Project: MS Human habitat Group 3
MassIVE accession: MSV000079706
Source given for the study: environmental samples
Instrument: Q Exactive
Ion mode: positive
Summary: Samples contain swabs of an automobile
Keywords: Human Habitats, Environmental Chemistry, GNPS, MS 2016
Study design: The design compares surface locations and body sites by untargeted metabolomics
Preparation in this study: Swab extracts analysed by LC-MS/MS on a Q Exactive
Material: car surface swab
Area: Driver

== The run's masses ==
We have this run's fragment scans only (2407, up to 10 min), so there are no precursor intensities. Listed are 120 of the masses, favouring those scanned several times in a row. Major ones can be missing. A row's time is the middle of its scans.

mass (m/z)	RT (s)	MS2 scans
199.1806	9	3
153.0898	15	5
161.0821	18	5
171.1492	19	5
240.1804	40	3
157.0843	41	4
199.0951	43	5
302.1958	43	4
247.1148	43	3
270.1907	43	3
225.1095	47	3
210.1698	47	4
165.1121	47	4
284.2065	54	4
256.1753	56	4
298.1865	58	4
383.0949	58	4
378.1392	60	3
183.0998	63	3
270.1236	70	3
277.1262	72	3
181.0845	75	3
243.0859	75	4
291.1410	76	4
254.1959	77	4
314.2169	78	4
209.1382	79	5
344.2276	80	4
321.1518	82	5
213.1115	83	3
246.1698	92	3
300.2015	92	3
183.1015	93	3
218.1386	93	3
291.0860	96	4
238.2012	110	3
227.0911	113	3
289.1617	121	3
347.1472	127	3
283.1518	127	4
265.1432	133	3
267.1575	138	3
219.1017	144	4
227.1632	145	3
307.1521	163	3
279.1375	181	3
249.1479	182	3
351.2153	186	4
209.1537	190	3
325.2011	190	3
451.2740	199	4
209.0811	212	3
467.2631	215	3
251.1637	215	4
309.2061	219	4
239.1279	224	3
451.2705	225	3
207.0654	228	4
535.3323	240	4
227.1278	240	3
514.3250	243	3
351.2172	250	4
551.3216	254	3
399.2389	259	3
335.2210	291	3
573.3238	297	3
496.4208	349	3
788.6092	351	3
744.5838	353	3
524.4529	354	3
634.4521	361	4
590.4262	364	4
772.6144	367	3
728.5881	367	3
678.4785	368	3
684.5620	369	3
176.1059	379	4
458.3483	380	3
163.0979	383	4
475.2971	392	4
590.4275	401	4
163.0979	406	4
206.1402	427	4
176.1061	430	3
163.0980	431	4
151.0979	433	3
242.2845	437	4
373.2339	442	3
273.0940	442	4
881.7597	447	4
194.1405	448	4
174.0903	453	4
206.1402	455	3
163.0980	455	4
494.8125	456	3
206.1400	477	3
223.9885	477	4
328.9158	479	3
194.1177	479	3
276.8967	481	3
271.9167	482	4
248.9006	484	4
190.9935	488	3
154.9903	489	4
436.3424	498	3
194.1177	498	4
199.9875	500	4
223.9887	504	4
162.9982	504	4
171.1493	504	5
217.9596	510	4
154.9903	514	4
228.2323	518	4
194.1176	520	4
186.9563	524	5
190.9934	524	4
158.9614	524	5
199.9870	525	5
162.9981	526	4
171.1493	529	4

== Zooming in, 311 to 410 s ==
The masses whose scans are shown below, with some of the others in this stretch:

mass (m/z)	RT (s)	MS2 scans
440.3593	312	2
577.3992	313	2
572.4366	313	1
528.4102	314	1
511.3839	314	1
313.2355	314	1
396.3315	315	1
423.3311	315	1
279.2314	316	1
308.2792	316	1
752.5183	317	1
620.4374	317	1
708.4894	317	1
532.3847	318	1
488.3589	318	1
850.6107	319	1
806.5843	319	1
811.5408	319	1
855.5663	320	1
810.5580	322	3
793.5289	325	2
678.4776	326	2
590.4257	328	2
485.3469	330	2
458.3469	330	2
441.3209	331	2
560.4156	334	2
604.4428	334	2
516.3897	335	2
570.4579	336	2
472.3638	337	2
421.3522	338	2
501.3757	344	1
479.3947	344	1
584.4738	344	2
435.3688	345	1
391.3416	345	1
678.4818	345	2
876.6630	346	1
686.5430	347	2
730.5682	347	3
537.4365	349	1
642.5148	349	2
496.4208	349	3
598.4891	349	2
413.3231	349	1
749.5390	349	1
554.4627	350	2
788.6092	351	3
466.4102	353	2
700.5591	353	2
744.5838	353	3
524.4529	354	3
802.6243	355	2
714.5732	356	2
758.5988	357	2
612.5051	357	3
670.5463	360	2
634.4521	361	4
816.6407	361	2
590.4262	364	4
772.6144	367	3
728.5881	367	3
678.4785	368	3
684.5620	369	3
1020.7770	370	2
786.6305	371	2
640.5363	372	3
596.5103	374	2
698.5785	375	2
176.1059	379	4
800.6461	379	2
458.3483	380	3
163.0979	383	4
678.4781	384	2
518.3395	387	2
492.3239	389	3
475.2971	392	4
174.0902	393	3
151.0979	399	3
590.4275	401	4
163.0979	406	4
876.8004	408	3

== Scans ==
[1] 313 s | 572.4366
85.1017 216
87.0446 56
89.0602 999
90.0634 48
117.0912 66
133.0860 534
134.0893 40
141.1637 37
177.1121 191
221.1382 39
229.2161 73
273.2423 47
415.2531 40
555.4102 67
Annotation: [M+NH4]+ of C28H58O10; a weak lead is CCCCCCCCCCOCCOCCOCCOCCOCCOCCOCCOCCOCCO or something close to it. (p = 0.52). Class: Organooxygen compounds.
Fragment ions: 85.1017 C6H13+ | 87.0446 C4H7O2+ | 89.0602 C4H9O2+ | 117.0912 C6H13O2+ | 133.0860 C6H13O3+ | 177.1121 C8H17O4+ | 229.2161 C14H29O2+ | 273.2423 C16H33O3+ | 415.2531 C18H39O10+ | 555.4102 C28H59O10+ (loss of NH3)

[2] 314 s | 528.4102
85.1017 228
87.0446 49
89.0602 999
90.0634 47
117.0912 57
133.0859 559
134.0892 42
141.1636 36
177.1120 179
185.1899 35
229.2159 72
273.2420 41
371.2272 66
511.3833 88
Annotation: [M+NH4]+ of C26H54O9; a weak lead is CCCCCCCCCCOCCOCCOCCOCCOCCOCCOCCOCCO or something close to it. (p = 0.69). Class: Organooxygen compounds.
Fragment ions: 85.1017 C6H13+ | 87.0446 C4H7O2+ | 89.0602 C4H9O2+ | 117.0912 C6H13O2+ | 133.0859 C6H13O3+ | 177.1120 C8H17O4+ | 229.2159 C14H29O2+ | 273.2420 C16H33O3+ | 371.2272 C16H35O9+ | 511.3833 C26H55O9+ (loss of NH3)

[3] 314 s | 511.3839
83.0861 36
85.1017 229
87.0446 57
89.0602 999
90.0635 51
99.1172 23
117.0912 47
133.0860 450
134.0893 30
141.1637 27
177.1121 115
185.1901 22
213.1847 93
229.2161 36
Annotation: Elutes with scan 2, and the two masses fit one molecule, C26H54O9, as [M+NH4]+ there and [M+H]+ here. That would make the ion C26H55O9+.
Fragment ions: 85.1017 C6H13+ | 87.0446 C4H7O2+ | 89.0602 C4H9O2+ | 117.0912 C6H13O2+ | 133.0860 C6H13O3+ | 177.1121 C8H17O4+ | 213.1847 C13H25O2+
Structure candidates for C26H54O9 [M+H]+, most likely first: CCCCCCCCCCOCCOCCOCCOCCOCCOCCOCCOCCO (0.32) | CC(C)CCCCCCCOCCOCCOCCOCCOCCOCCOCCOCCO (0.03) | none of these (0.65)

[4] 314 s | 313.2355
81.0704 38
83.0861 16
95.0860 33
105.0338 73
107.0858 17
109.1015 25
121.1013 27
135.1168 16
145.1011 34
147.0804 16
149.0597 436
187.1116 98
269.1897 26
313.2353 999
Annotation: Low-mass fragments fit 121.1013 C9H13+, 109.1015 C8H13+, 95.0860 C7H11+, 81.0704 C6H9+. No formula scored well. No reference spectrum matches.

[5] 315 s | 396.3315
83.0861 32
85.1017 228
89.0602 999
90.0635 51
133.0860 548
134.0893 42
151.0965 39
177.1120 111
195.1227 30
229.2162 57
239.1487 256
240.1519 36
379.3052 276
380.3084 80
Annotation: [M+NH4]+ of C20H42O6; a weak lead is 2-[2-[2-[2-(2-decoxyethoxy)ethoxy]ethoxy]ethoxy]ethanol, CCCCCCCCCCOCCOCCOCCOCCOCCO or something close to it. (p = 0.51). Class: Organooxygen compounds.
Fragment ions: 85.1017 C6H13+ | 89.0602 C4H9O2+ | 133.0860 C6H13O3+ | 177.1120 C8H17O4+ | 239.1487 C10H23O6+ | 379.3052 C20H43O6+ (loss of NH3)

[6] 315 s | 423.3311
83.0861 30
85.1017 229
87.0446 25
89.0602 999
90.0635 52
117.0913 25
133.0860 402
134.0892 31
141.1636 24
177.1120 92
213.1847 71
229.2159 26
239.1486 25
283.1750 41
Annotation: [M+H]+ of C22H46O7; a weak lead is CCCCCCCCCCOCCOCCOCCOCCOCCOCCO or something close to it. (p = 0.63). Class: Organooxygen compounds.
Fragment ions: 85.1017 C6H13+ | 89.0602 C4H9O2+ | 133.0860 C6H13O3+ | 177.1120 C8H17O4+ | 213.1847 C13H25O2+ | 283.1750 C12H27O7+

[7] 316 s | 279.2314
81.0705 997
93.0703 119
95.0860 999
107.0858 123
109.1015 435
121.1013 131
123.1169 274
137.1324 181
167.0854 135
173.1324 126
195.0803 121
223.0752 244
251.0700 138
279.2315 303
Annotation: Probably FA 18:3, C18H30O2, as [M+H]+. (p = 0.82).
Fragment ions: 81.0705 C6H9+ | 93.0703 C7H9+ | 95.0860 C7H11+ | 107.0858 C8H11+ | 109.1015 C8H13+ | 121.1013 C9H13+ | 123.1169 C9H15+ | 137.1324 C10H17+ | 279.2315 precursor

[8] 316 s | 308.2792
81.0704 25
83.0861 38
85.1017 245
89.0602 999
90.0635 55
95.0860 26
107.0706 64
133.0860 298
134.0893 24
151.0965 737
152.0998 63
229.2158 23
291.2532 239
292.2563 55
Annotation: [M+NH4]+ of C16H34O4; a weak lead is 2-[2-(2-decoxyethoxy)ethoxy]ethanol, CCCCCCCCCCOCCOCCOCCO or something close to it. (p = 0.56). Class: Organooxygen compounds.
Fragment ions: 85.1017 C6H13+ | 107.0706 C4H11O3+ | 151.0965 C6H15O4+ | 291.2532 C16H35O4+ (loss of NH3)

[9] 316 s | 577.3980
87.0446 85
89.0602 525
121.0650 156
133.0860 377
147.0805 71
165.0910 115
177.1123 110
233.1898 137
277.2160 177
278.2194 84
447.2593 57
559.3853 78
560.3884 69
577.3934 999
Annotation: Low-mass fragments fit 133.0860 C6H13O3+, 121.0650 C8H9O+, 89.0602 C4H9O2+, 87.0446 C4H7O2+. Often a marker: 133.0860 (polyethylene glycol unit), 89.0602 (polyethylene glycol unit); isomers are possible. No formula scored well. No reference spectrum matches.

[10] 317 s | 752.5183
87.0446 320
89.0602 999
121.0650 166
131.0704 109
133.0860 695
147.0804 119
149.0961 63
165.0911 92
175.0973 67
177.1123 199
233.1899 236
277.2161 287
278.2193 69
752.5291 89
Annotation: [M+NH4]+ of C38H70O13; best candidate, uncertain: CC(C)(C)CC(C)(C)c1ccc(OCCOCCOCCOCCOCCOCCOCCOCCOCCOCCOCCOCCO)cc1. (p = 0.58). Class: Benzene and substituted derivatives.
Fragment ions: 87.0446 C4H7O2+ | 89.0602 C4H9O2+ | 121.0650 C8H9O+ | 131.0704 C6H11O3+ | 133.0860 C6H13O3+ | 147.0804 C10H11O+ | 149.0961 C10H13O+ | 165.0911 C10H13O2+ | 175.0973 C8H15O4+ | 177.1123 C8H17O4+ | 233.1899 C16H25O+ | 277.2161 C18H29O2+
Structure candidates for C38H70O13 [M+NH4]+, most likely first: CC(C)(C)CC(C)(C)c1ccc(OCCOCCOCCOCCOCCOCCOCCOCCOCCOCCOCCOCCO)cc1 (0.58) | CCCCCCCCc1ccc(OCCOCCOCCOCCOCCOCCOCCOCCOCCOCCOCCOCCO)cc1 (0.08) | none of these (0.34)

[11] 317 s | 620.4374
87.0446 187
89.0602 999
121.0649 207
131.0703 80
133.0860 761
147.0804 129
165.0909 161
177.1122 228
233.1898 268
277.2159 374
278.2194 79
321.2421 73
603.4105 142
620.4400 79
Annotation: [M+NH4]+ of C32H58O10; best candidate, uncertain: Igepal CA, CC(C)(C)CC(C)(C)c1ccc(OCCOCCOCCOCCOCCOCCOCCOCCOCCO)cc1. (p = 0.56). Class: Benzene and substituted derivatives.
Fragment ions: 87.0446 C4H7O2+ | 89.0602 C4H9O2+ | 121.0649 C8H9O+ | 131.0703 C6H11O3+ | 133.0860 C6H13O3+ | 147.0804 C10H11O+ | 165.0909 C10H13O2+ | 177.1122 C8H17O4+ | 233.1898 C16H25O+ | 277.2159 C18H29O2+ | 321.2421 C20H33O3+ | 603.4105 C32H59O10+ (loss of NH3) | 620.4400 precursor
Structure candidates for C32H58O10 [M+NH4]+, most likely first: Igepal CA, CC(C)(C)CC(C)(C)c1ccc(OCCOCCOCCOCCOCCOCCOCCOCCOCCO)cc1 (0.56) | CCCCCCCCc1ccc(OCCOCCOCCOCCOCCOCCOCCOCCOCCO)cc1 (0.13) | none of these (0.31)

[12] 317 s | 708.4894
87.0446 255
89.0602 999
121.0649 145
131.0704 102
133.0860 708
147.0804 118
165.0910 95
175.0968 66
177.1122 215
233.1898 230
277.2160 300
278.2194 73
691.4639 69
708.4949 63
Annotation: [M+NH4]+ of C36H66O12; best candidate, uncertain: Octoxynol-11, CC(C)(C)CC(C)(C)c1ccc(OCCOCCOCCOCCOCCOCCOCCOCCOCCOCCOCCO)cc1. (p = 0.70). Class: Benzene and substituted derivatives. A better scan would help confirm this.
Fragment ions: 87.0446 C4H7O2+ | 89.0602 C4H9O2+ | 121.0649 C8H9O+ | 131.0704 C6H11O3+ | 133.0860 C6H13O3+ | 147.0804 C10H11O+ | 165.0910 C10H13O2+ | 175.0968 C8H15O4+ | 177.1122 C8H17O4+ | 233.1898 C16H25O+ | 277.2160 C18H29O2+ | 691.4639 C36H67O12+ (loss of NH3) | 708.4949 precursor
Structure candidates for C36H66O12 [M+NH4]+, most likely first: Octoxynol-11, CC(C)(C)CC(C)(C)c1ccc(OCCOCCOCCOCCOCCOCCOCCOCCOCCOCCOCCO)cc1 (0.70) | CCCCCCCCc1ccc(OCCOCCOCCOCCOCCOCCOCCOCCOCCOCCOCCO)cc1 (0.03) | none of these (0.27)

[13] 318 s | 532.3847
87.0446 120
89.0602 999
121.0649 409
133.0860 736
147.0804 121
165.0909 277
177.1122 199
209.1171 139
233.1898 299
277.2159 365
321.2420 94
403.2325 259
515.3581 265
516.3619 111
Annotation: [M+NH4]+ of C28H50O8, probably CC(C)(C)CC(C)(C)c1ccc(OCCOCCOCCOCCOCCOCCOCCO)cc1. (p = 0.77). Class: Benzene and substituted derivatives.
Fragment ions: 87.0446 C4H7O2+ | 121.0649 C8H9O+ | 147.0804 C10H11O+ | 165.0909 C10H13O2+ | 209.1171 C12H17O3+ | 233.1898 C16H25O+ from *CCOc1ccc(C(C)(C)CC(C)(C)C)cc1 | 277.2159 C18H29O2+ from *CCOCCOc1ccc(C(C)(C)CC(C)(C)C)cc1 | 403.2325 C20H35O8+ from *c1ccc(OCCOCCOCCOCCOCCOCCOCCO)cc1 | 515.3581 C28H51O8+ (loss of NH3)
Structure candidates for C28H50O8 [M+NH4]+, most likely first: CC(C)(C)CC(C)(C)c1ccc(OCCOCCOCCOCCOCCOCCOCCO)cc1 (0.77) | none of these (0.23)

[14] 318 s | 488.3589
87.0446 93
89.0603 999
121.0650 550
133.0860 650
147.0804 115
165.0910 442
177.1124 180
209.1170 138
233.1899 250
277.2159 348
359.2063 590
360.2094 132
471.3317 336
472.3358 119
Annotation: [M+NH4]+ of C26H46O7, probably CC(C)(C)CC(C)(C)c1ccc(OCCOCCOCCOCCOCCOCCO)cc1. (p = 0.76). Class: Benzene and substituted derivatives.
Fragment ions: 87.0446 C4H7O2+ | 121.0650 C8H9O+ | 147.0804 C10H11O+ | 165.0910 C10H13O2+ | 209.1170 C12H17O3+ | 233.1899 C16H25O+ from *CCOc1ccc(C(C)(C)CC(C)(C)C)cc1 | 359.2063 C18H31O7+ from *c1ccc(OCCOCCOCCOCCOCCOCCO)cc1 | 471.3317 C26H47O7+ (loss of NH3)
Structure candidates for C26H46O7 [M+NH4]+, most likely first: CC(C)(C)CC(C)(C)c1ccc(OCCOCCOCCOCCOCCOCCO)cc1 (0.76) | none of these (0.24)

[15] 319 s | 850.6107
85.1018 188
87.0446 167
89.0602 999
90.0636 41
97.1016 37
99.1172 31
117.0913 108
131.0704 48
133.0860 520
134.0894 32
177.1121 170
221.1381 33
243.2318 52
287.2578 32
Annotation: [M+NH4]+ of C41H84O16; a weak lead is CCCCCCCCCCCOCCOCCOCCOCCOCCOCCOCCOCCOCCOCCOCCOCCOCCOCCOCCO or something close to it. (p = 0.52). Class: Organooxygen compounds.
Fragment ions: 85.1018 C6H13+ | 87.0446 C4H7O2+ | 89.0602 C4H9O2+ | 117.0913 C6H13O2+ | 131.0704 C6H11O3+ | 133.0860 C6H13O3+ | 177.1121 C8H17O4+ | 243.2318 C15H31O2+
Structure candidates for C41H84O16 [M+NH4]+, most likely first: CCCCCCCCCCCOCCOCCOCCOCCOCCOCCOCCOCCOCCOCCOCCOCCOCCOCCOCCO (0.40) | none of these (0.60)

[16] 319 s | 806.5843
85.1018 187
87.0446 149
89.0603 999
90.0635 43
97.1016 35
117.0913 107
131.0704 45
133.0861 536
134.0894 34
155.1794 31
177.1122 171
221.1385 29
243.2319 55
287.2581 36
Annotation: Likely formula C39H80O15 ([M+NH4]+, ion C39H84NO15+). (p = 0.71). Class: Organooxygen compounds.
Fragment ions: 85.1018 C6H13+ | 87.0446 C4H7O2+ | 89.0603 C4H9O2+ | 117.0913 C6H13O2+ | 131.0704 C6H11O3+ | 133.0861 C6H13O3+ | 177.1122 C8H17O4+ | 243.2319 C15H31O2+

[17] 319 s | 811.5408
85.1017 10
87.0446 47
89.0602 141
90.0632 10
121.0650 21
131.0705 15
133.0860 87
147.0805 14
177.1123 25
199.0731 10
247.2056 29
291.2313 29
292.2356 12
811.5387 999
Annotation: Elutes with scan 16, and together they fit one molecule, C39H80O15, as [M+NH4]+ there and [M+Na]+ here. So this ion is probably C39H80NaO15+.
Fragment ions: 85.1017 C6H13+ | 87.0446 C4H7O2+ | 89.0602 C4H9O2+ | 121.0650 C8H9O+ | 131.0705 C6H11O3+ | 133.0860 C6H13O3+ | 147.0805 C10H11O+ | 177.1123 C8H17O4+ | 247.2056 C17H27O+ | 291.2313 C19H31O2+ | 811.5387 precursor

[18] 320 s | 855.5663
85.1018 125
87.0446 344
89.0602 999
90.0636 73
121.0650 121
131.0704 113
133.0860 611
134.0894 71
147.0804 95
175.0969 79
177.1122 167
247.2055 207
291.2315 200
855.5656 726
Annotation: Elutes with scan 15, and the two masses fit one molecule, C41H84O16, as [M+NH4]+ there and [M+Na]+ here. [M+Na]+ of C41H84O16; a weak lead is CCCCCCCCCCCOCCOCCOCCOCCOCCOCCOCCOCCOCCOCCOCCOCCOCCOCCOCCO or something close to it. (p = 0.51). Class: Organooxygen compounds. This ion alone may not settle the call.
Fragment ions: 85.1018 C6H13+ | 87.0446 C4H7O2+ | 89.0602 C4H9O2+ | 121.0650 C8H9O+ | 131.0704 C6H11O3+ | 133.0860 C6H13O3+ | 147.0804 C10H11O+ | 175.0969 C8H15O4+ | 177.1122 C8H17O4+ | 247.2055 C17H27O+ | 291.2315 C19H31O2+ | 855.5656 precursor

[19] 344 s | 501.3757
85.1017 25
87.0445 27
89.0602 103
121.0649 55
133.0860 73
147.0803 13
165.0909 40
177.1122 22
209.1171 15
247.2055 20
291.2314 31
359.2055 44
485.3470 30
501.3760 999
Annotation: Likely formula C26H54O7 ([M+Na]+, ion C26H54NaO7+). This ion alone may not settle the call. (p = 0.74).
Fragment ions: 85.1017 C6H13+ | 87.0445 C4H7O2+ | 121.0649 C8H9O+ | 147.0803 C10H11O+ | 165.0909 C10H13O2+ | 209.1171 C12H17O3+ | 247.2055 C17H27O+ | 359.2055 C16H32NaO7+ | 485.3470 C25H50NaO7+ (loss of CH4) | 501.3760 precursor

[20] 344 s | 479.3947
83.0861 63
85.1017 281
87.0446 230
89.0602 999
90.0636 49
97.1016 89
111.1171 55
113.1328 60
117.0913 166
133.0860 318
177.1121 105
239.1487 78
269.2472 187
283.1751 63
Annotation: Appears at about the same time as scan 19, and the two masses fit one molecule, C26H54O7, as [M+Na]+ there and [M+H]+ here. [M+H]+ of C26H54O7; a weak lead is 3,6,9,12,15,18-Hexaoxadotriacontan-1-ol, CCCCCCCCCCCCCCOCCOCCOCCOCCOCCOCCO or something close to it. (p = 0.55). Class: Organooxygen compounds.
Fragment ions: 83.0861 C6H11+ | 85.1017 C6H13+ | 87.0446 C4H7O2+ | 97.1016 C7H13+ | 111.1171 C8H15+ | 113.1328 C8H17+ | 117.0913 C6H13O2+ | 239.1487 C10H23O6+ | 283.1751 C12H27O7+

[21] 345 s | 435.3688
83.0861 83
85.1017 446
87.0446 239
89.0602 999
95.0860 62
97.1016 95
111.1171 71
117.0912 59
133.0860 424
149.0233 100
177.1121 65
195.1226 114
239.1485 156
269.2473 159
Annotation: [M+H]+ of C24H50O6; a weak lead is CCCCCCCCCCCCCCOCCOCCOCCOCCOCCO or something close to it. (p = 0.51). Class: Organooxygen compounds.
Fragment ions: 83.0861 C6H11+ | 85.1017 C6H13+ | 87.0446 C4H7O2+ | 95.0860 C7H11+ | 97.1016 C7H13+ | 111.1171 C8H15+ | 117.0912 C6H13O2+ | 195.1226 C8H19O5+ | 239.1485 C10H23O6+

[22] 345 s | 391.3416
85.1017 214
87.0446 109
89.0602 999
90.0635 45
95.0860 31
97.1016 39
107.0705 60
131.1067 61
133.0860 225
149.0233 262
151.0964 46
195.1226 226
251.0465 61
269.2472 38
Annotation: [M+H]+ of C22H46O5; a weak lead is 2-[2-[2-(2-tetradecoxyethoxy)ethoxy]ethoxy]ethanol, CCCCCCCCCCCCCCOCCOCCOCCOCCO or something close to it. (p = 0.68). Class: Organooxygen compounds.
Fragment ions: 85.1017 C6H13+ | 87.0446 C4H7O2+ | 107.0705 C4H11O3+ | 131.1067 C7H15O2+ | 151.0964 C6H15O4+ | 195.1226 C8H19O5+

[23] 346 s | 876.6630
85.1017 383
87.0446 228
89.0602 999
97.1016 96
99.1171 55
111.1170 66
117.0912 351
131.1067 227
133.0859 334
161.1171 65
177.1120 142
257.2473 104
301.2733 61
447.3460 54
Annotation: [M+NH4]+ of C44H90O15; a weak lead is CCCCCCCCCCCCCCCCOCCOCCOCCOCCOCCOCCOCCOCCOCCOCCOCCOCCOCCOCCO or something close to it. (p = 0.52). Class: Organooxygen compounds.
Fragment ions: 85.1017 C6H13+ | 87.0446 C4H7O2+ | 89.0602 C4H9O2+ | 97.1016 C7H13+ | 99.1171 C7H15+ | 111.1170 C8H15+ | 117.0912 C6H13O2+ | 131.1067 C7H15O2+ | 133.0859 C6H13O3+ | 161.1171 C8H17O3+ | 177.1120 C8H17O4+ | 257.2473 C16H33O2+ | 301.2733 C18H37O3+ | 447.3460 C28H47O4+
Structure candidates for C44H90O15 [M+NH4]+, most likely first: CCCCCCCCCCCCCCCCOCCOCCOCCOCCOCCOCCOCCOCCOCCOCCOCCOCCOCCOCCO (0.43) | none of these (0.57)

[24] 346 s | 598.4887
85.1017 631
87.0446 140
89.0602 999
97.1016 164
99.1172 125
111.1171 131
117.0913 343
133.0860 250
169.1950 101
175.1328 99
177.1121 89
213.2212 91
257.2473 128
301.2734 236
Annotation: Likely formula C31H64O9 ([M+NH4]+, ion C31H68NO9+). (p = 1.00). Class: Organooxygen compounds.
Fragment ions: 85.1017 C6H13+ | 87.0446 C4H7O2+ | 97.1016 C7H13+ | 99.1172 C7H15+ | 111.1171 C8H15+ | 117.0913 C6H13O2+ | 169.1950 C12H25+ | 175.1328 C9H19O3+ | 213.2212 C14H29O+ | 257.2473 C16H33O2+ | 301.2734 C18H37O3+
Structure candidates for C31H64O9 [M+NH4]+, most likely first: CCCCCCCCCCCCOCCOCCOCCOCCOCCOCCOCCOCCOC(C)C (0.09) | CCCCCCCCCCCCOCC(C)OCC(C)OCC(C)OCCOCCOCCOCCOCCO (0.04) | none of these (0.87)

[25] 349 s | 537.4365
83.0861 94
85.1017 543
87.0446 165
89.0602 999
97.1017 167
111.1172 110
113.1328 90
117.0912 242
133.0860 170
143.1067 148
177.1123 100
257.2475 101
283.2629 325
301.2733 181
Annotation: Likely formula C29H60O8 ([M+H]+, ion C29H61O8+). (p = 0.83). Class: Organooxygen compounds.
Fragment ions: 83.0861 C6H11+ | 85.1017 C6H13+ | 87.0446 C4H7O2+ | 97.1017 C7H13+ | 111.1172 C8H15+ | 113.1328 C8H17+ | 117.0912 C6H13O2+ | 143.1067 C8H15O2+ | 257.2475 C16H33O2+ | 283.2629 C18H35O2+ | 301.2733 C18H37O3+
Structure candidates for C29H60O8 [M+H]+, most likely first: CCCCCCCCCCCCOCCOCCOCCOCCOCCOCCOCCOC(C)C (0.11) | CCCCCCCCCCCCOCCOCCOCCOCCOCCCCCOCCOCCO (0.10) | CCCCCCCCCCCCOCC(C)OCC(C)OCC(C)OCCOCCOCCOCCO (0.04) | none of these (0.75)

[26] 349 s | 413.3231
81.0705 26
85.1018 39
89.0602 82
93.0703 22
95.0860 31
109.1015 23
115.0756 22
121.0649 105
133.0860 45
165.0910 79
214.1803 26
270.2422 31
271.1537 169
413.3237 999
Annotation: Elutes with scan 22, and the two masses fit one molecule, C22H46O5, as [M+H]+ there and [M+Na]+ here. That would make the ion C22H46NaO5+.
Fragment ions: 81.0705 C6H9+ | 85.1018 C6H13+ | 93.0703 C7H9+ | 95.0860 C7H11+ | 109.1015 C8H13+ | 115.0756 C6H11O2+ | 121.0649 C8H9O+ | 413.3237 precursor

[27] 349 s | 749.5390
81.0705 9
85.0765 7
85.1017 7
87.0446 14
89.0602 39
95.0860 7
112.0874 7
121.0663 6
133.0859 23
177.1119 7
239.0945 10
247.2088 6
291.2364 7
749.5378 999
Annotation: Ion formula probably C38H78NaO12+. This ion alone may not settle the call. (p = 0.56).
Fragment ions: 81.0705 C6H9+ | 85.1017 C6H13+ | 87.0446 C4H7O2+ | 89.0602 C4H9O2+ | 95.0860 C7H11+ | 133.0859 C6H13O3+ | 177.1119 C8H17O4+ | 749.5378 precursor

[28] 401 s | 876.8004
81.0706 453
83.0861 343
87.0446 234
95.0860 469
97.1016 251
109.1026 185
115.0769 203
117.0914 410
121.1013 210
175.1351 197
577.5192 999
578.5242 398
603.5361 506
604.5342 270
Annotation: triacylglycerol; TG 52:2; C55H102O6; [M+NH4]+.
Fragment ions: 81.0706 C6H9+ | 83.0861 C6H11+ | 87.0446 C4H7O2+ | 95.0860 C7H11+ | 97.1016 C7H13+ | 117.0914 C6H13O2+ | 121.1013 C9H13+ | 175.1351 C12H17N+• | 577.5192 C37H69O4+ | 603.5361 C39H71O4+

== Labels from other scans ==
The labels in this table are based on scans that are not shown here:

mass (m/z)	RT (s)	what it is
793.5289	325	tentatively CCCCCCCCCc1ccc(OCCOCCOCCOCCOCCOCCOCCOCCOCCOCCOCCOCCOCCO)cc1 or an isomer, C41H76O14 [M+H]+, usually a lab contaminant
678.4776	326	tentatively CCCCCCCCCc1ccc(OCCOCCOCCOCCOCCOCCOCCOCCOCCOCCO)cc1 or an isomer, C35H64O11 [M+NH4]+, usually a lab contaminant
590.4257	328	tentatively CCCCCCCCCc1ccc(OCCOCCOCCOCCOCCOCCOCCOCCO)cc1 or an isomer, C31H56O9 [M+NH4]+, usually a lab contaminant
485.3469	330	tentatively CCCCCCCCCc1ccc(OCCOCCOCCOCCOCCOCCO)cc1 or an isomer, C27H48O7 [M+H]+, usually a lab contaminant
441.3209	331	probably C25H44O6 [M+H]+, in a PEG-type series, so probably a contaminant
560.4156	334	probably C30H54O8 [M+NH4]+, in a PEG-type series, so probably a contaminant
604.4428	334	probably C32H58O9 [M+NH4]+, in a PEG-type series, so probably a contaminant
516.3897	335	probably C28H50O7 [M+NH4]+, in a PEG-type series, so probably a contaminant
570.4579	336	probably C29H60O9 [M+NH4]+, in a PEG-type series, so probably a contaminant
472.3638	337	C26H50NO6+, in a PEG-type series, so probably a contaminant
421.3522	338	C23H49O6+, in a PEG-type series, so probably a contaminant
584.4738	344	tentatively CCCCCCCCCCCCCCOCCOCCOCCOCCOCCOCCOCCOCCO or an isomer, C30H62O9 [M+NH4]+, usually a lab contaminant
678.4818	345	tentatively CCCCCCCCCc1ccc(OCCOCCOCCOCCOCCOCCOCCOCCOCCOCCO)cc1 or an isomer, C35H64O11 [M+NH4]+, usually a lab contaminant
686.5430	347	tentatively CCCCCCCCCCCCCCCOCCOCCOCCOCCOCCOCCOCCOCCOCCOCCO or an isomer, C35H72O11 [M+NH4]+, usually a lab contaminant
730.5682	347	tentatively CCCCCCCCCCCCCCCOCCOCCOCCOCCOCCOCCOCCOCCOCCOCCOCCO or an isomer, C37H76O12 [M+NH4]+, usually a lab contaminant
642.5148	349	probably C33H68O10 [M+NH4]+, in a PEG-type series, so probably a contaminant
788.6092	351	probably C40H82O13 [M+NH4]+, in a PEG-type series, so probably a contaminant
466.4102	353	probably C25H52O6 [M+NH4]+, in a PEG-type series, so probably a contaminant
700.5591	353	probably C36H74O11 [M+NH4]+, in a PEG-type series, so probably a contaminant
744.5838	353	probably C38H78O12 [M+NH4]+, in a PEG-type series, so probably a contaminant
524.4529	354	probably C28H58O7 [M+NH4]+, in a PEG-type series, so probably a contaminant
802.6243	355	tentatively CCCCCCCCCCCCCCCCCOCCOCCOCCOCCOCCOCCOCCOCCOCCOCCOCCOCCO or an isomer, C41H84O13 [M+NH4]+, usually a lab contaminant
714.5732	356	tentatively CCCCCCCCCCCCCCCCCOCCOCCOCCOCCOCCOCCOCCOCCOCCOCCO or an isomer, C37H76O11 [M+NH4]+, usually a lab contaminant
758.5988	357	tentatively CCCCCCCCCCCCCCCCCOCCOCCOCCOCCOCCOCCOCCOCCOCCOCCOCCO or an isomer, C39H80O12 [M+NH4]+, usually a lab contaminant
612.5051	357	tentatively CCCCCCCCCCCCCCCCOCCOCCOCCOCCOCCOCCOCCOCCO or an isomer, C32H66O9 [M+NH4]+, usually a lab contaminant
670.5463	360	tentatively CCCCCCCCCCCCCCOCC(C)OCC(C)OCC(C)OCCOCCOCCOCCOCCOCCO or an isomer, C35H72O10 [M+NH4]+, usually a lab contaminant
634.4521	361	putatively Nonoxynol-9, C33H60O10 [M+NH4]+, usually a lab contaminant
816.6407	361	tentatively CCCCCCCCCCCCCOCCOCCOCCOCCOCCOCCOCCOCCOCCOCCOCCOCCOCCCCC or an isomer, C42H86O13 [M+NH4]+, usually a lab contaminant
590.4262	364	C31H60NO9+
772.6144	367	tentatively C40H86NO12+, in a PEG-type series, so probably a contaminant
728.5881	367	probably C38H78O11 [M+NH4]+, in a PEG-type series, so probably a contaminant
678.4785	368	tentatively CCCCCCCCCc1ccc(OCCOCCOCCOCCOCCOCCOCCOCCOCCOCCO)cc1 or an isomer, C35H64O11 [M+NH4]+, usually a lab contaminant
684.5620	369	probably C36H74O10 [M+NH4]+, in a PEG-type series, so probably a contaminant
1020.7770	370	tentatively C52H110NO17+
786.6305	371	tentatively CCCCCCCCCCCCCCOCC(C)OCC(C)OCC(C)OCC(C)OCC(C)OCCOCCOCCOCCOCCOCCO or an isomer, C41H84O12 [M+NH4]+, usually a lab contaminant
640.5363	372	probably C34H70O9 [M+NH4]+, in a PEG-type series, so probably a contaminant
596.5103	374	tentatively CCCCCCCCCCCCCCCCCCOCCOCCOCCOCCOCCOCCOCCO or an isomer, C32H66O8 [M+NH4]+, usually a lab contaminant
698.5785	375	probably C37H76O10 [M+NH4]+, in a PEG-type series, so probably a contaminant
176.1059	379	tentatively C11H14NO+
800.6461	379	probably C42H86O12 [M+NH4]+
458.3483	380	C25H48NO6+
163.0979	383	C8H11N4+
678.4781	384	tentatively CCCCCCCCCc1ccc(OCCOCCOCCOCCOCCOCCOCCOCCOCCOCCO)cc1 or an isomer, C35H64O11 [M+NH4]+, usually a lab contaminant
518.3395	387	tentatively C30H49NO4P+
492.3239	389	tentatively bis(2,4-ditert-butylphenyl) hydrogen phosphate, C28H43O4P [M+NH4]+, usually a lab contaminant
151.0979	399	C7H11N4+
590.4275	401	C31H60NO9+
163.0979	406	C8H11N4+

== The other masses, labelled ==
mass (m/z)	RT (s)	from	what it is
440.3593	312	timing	probably [M+NH4]+ of the molecule that gives 423.3311 (tentatively CCCCCCCCCCOCCOCCOCCOCCOCCOCCO or an isomer), usually a lab contaminant
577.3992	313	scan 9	no label
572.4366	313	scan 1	tentatively CCCCCCCCCCOCCOCCOCCOCCOCCOCCOCCOCCOCCO or an isomer, C28H58O10 [M+NH4]+, usually a lab contaminant
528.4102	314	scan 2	tentatively CCCCCCCCCCOCCOCCOCCOCCOCCOCCOCCOCCO or an isomer, C26H54O9 [M+NH4]+, usually a lab contaminant
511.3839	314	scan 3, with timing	probably [M+H]+ of the molecule that gives 528.4102 (tentatively CCCCCCCCCCOCCOCCOCCOCCOCCOCCOCCOCCO or an isomer), usually a lab contaminant
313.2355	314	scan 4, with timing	probably [M+Na]+ of the molecule that gives 308.2792 (tentatively 2-[2-(2-decoxyethoxy)ethoxy]ethanol or an isomer), usually a lab contaminant
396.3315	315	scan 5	tentatively 2-[2-[2-[2-(2-decoxyethoxy)ethoxy]ethoxy]ethoxy]ethanol or an isomer, C20H42O6 [M+NH4]+, usually a lab contaminant
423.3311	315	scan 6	tentatively CCCCCCCCCCOCCOCCOCCOCCOCCOCCO or an isomer, C22H46O7 [M+H]+, usually a lab contaminant
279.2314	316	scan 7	likely FA 18:3, C18H30O2 [M+H]+
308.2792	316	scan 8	tentatively 2-[2-(2-decoxyethoxy)ethoxy]ethanol or an isomer, C16H34O4 [M+NH4]+, usually a lab contaminant
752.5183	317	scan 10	tentatively CC(C)(C)CC(C)(C)c1ccc(OCCOCCOCCOCCOCCOCCOCCOCCOCCOCCOCCOCCO)cc1, C38H70O13 [M+NH4]+, usually a lab contaminant
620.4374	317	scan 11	tentatively Igepal CA, C32H58O10 [M+NH4]+, usually a lab contaminant
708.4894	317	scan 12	tentatively Octoxynol-11, C36H66O12 [M+NH4]+, usually a lab contaminant
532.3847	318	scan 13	likely CC(C)(C)CC(C)(C)c1ccc(OCCOCCOCCOCCOCCOCCOCCO)cc1, C28H50O8 [M+NH4]+, usually a lab contaminant
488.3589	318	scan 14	likely CC(C)(C)CC(C)(C)c1ccc(OCCOCCOCCOCCOCCOCCO)cc1, C26H46O7 [M+NH4]+, usually a lab contaminant
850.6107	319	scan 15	tentatively CCCCCCCCCCCOCCOCCOCCOCCOCCOCCOCCOCCOCCOCCOCCOCCOCCOCCOCCO or an isomer, C41H84O16 [M+NH4]+, usually a lab contaminant
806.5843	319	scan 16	probably C39H80O15 [M+NH4]+
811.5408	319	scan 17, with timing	probably [M+Na]+ of the molecule that gives 806.5843 (C39H80O15)
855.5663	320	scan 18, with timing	probably [M+Na]+ of the molecule that gives 850.6107 (C41H84O16), usually a lab contaminant
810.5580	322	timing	probably [M+NH4]+ of the molecule that gives 793.5289 (C41H76O14), usually a lab contaminant
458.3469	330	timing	probably [M+NH4]+ of the molecule that gives 441.3209 (C25H44O6), in a PEG-type series, so probably a contaminant
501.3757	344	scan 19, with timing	probably [M+Na]+ of the molecule that gives 479.3947 (tentatively 3,6,9,12,15,18-Hexaoxadotriacontan-1-ol or an isomer), usually a lab contaminant
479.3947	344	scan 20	tentatively 3,6,9,12,15,18-Hexaoxadotriacontan-1-ol or an isomer, C26H54O7 [M+H]+, usually a lab contaminant
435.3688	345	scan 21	tentatively CCCCCCCCCCCCCCOCCOCCOCCOCCOCCO or an isomer, C24H50O6 [M+H]+, usually a lab contaminant
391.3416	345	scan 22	tentatively 2-[2-[2-(2-tetradecoxyethoxy)ethoxy]ethoxy]ethanol or an isomer, C22H46O5 [M+H]+, usually a lab contaminant
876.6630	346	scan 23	tentatively CCCCCCCCCCCCCCCCOCCOCCOCCOCCOCCOCCOCCOCCOCCOCCOCCOCCOCCOCCO or an isomer, C44H90O15 [M+NH4]+, usually a lab contaminant
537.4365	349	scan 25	probably C29H60O8 [M+H]+
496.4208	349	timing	probably [M+NH4]+ of the molecule that gives 479.3947 (tentatively 3,6,9,12,15,18-Hexaoxadotriacontan-1-ol or an isomer), usually a lab contaminant
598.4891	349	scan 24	probably C31H64O9 [M+NH4]+, in a PEG-type series, so probably a contaminant
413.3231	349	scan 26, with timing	probably [M+Na]+ of the molecule that gives 391.3416 (C22H46O5), usually a lab contaminant
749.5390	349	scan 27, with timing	probably [M+Na]+ of the molecule that gives 744.5838 (C38H78O12), in a PEG-type series, so probably a contaminant
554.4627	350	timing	probably [M+NH4]+ of the molecule that gives 537.4365 (C29H60O8)
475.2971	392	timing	probably [M+H]+ of the molecule that gives 492.3239 (C28H43O4P), usually a lab contaminant
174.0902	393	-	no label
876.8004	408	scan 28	TG 52:2, C55H102O6 [M+NH4]+

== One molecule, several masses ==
- At 314 s, 2 masses probably come from one molecule, tentatively CCCCCCCCCCOCCOCCOCCOCCOCCOCCOCCOCCO or an isomer (C26H54O9), usually a lab contaminant: 528.4102 [M+NH4]+ and 511.3839 [M+H]+.
- At 315 s, 2 masses probably come from one molecule, tentatively CCCCCCCCCCOCCOCCOCCOCCOCCOCCO or an isomer (C22H46O7), usually a lab contaminant: 423.3311 [M+H]+ and 440.3593 [M+NH4]+.
- At 316 s, 2 masses probably come from one molecule, tentatively 2-[2-(2-decoxyethoxy)ethoxy]ethanol or an isomer (C16H34O4), usually a lab contaminant: 308.2792 [M+NH4]+ and 313.2355 [M+Na]+.
- At 319 s, 2 masses probably come from one molecule, tentatively CCCCCCCCCCCOCCOCCOCCOCCOCCOCCOCCOCCOCCOCCOCCOCCOCCOCCOCCO or an isomer (C41H84O16), usually a lab contaminant: 850.6107 [M+NH4]+ and 855.5663 [M+Na]+.
- At 319 s, 2 masses probably come from one molecule, C39H80O15: 806.5843 [M+NH4]+ and 811.5408 [M+Na]+.
- At 325 s, 2 masses probably come from one molecule, tentatively CCCCCCCCCc1ccc(OCCOCCOCCOCCOCCOCCOCCOCCOCCOCCOCCOCCOCCO)cc1 or an isomer (C41H76O14), usually a lab contaminant: 793.5289 [M+H]+ and 810.5580 [M+NH4]+.
- At 331 s, 2 masses probably come from one molecule, C25H44O6, in a PEG-type series, so probably a contaminant: 441.3209 [M+H]+ and 458.3469 [M+NH4]+.
- At 344 s, 3 masses probably come from one molecule, tentatively 3,6,9,12,15,18-Hexaoxadotriacontan-1-ol or an isomer (C26H54O7), usually a lab contaminant: 479.3947 [M+H]+, 501.3757 [M+Na]+ and 496.4208 [M+NH4]+.
- At 345 s, 2 masses probably come from one molecule, tentatively 2-[2-[2-(2-tetradecoxyethoxy)ethoxy]ethoxy]ethanol or an isomer (C22H46O5), usually a lab contaminant: 391.3416 [M+H]+ and 413.3231 [M+Na]+.
- At 349 s, 2 masses probably come from one molecule, C29H60O8: 537.4365 [M+H]+ and 554.4627 [M+NH4]+.
- At 353 s, 2 masses probably come from one molecule, C38H78O12, in a PEG-type series, so probably a contaminant: 744.5838 [M+NH4]+ and 749.5390 [M+Na]+.
- At 389 s, 2 masses probably come from one molecule, tentatively bis(2,4-ditert-butylphenyl) hydrogen phosphate (C28H43O4P), usually a lab contaminant: 492.3239 [M+NH4]+ and 475.2971 [M+H]+.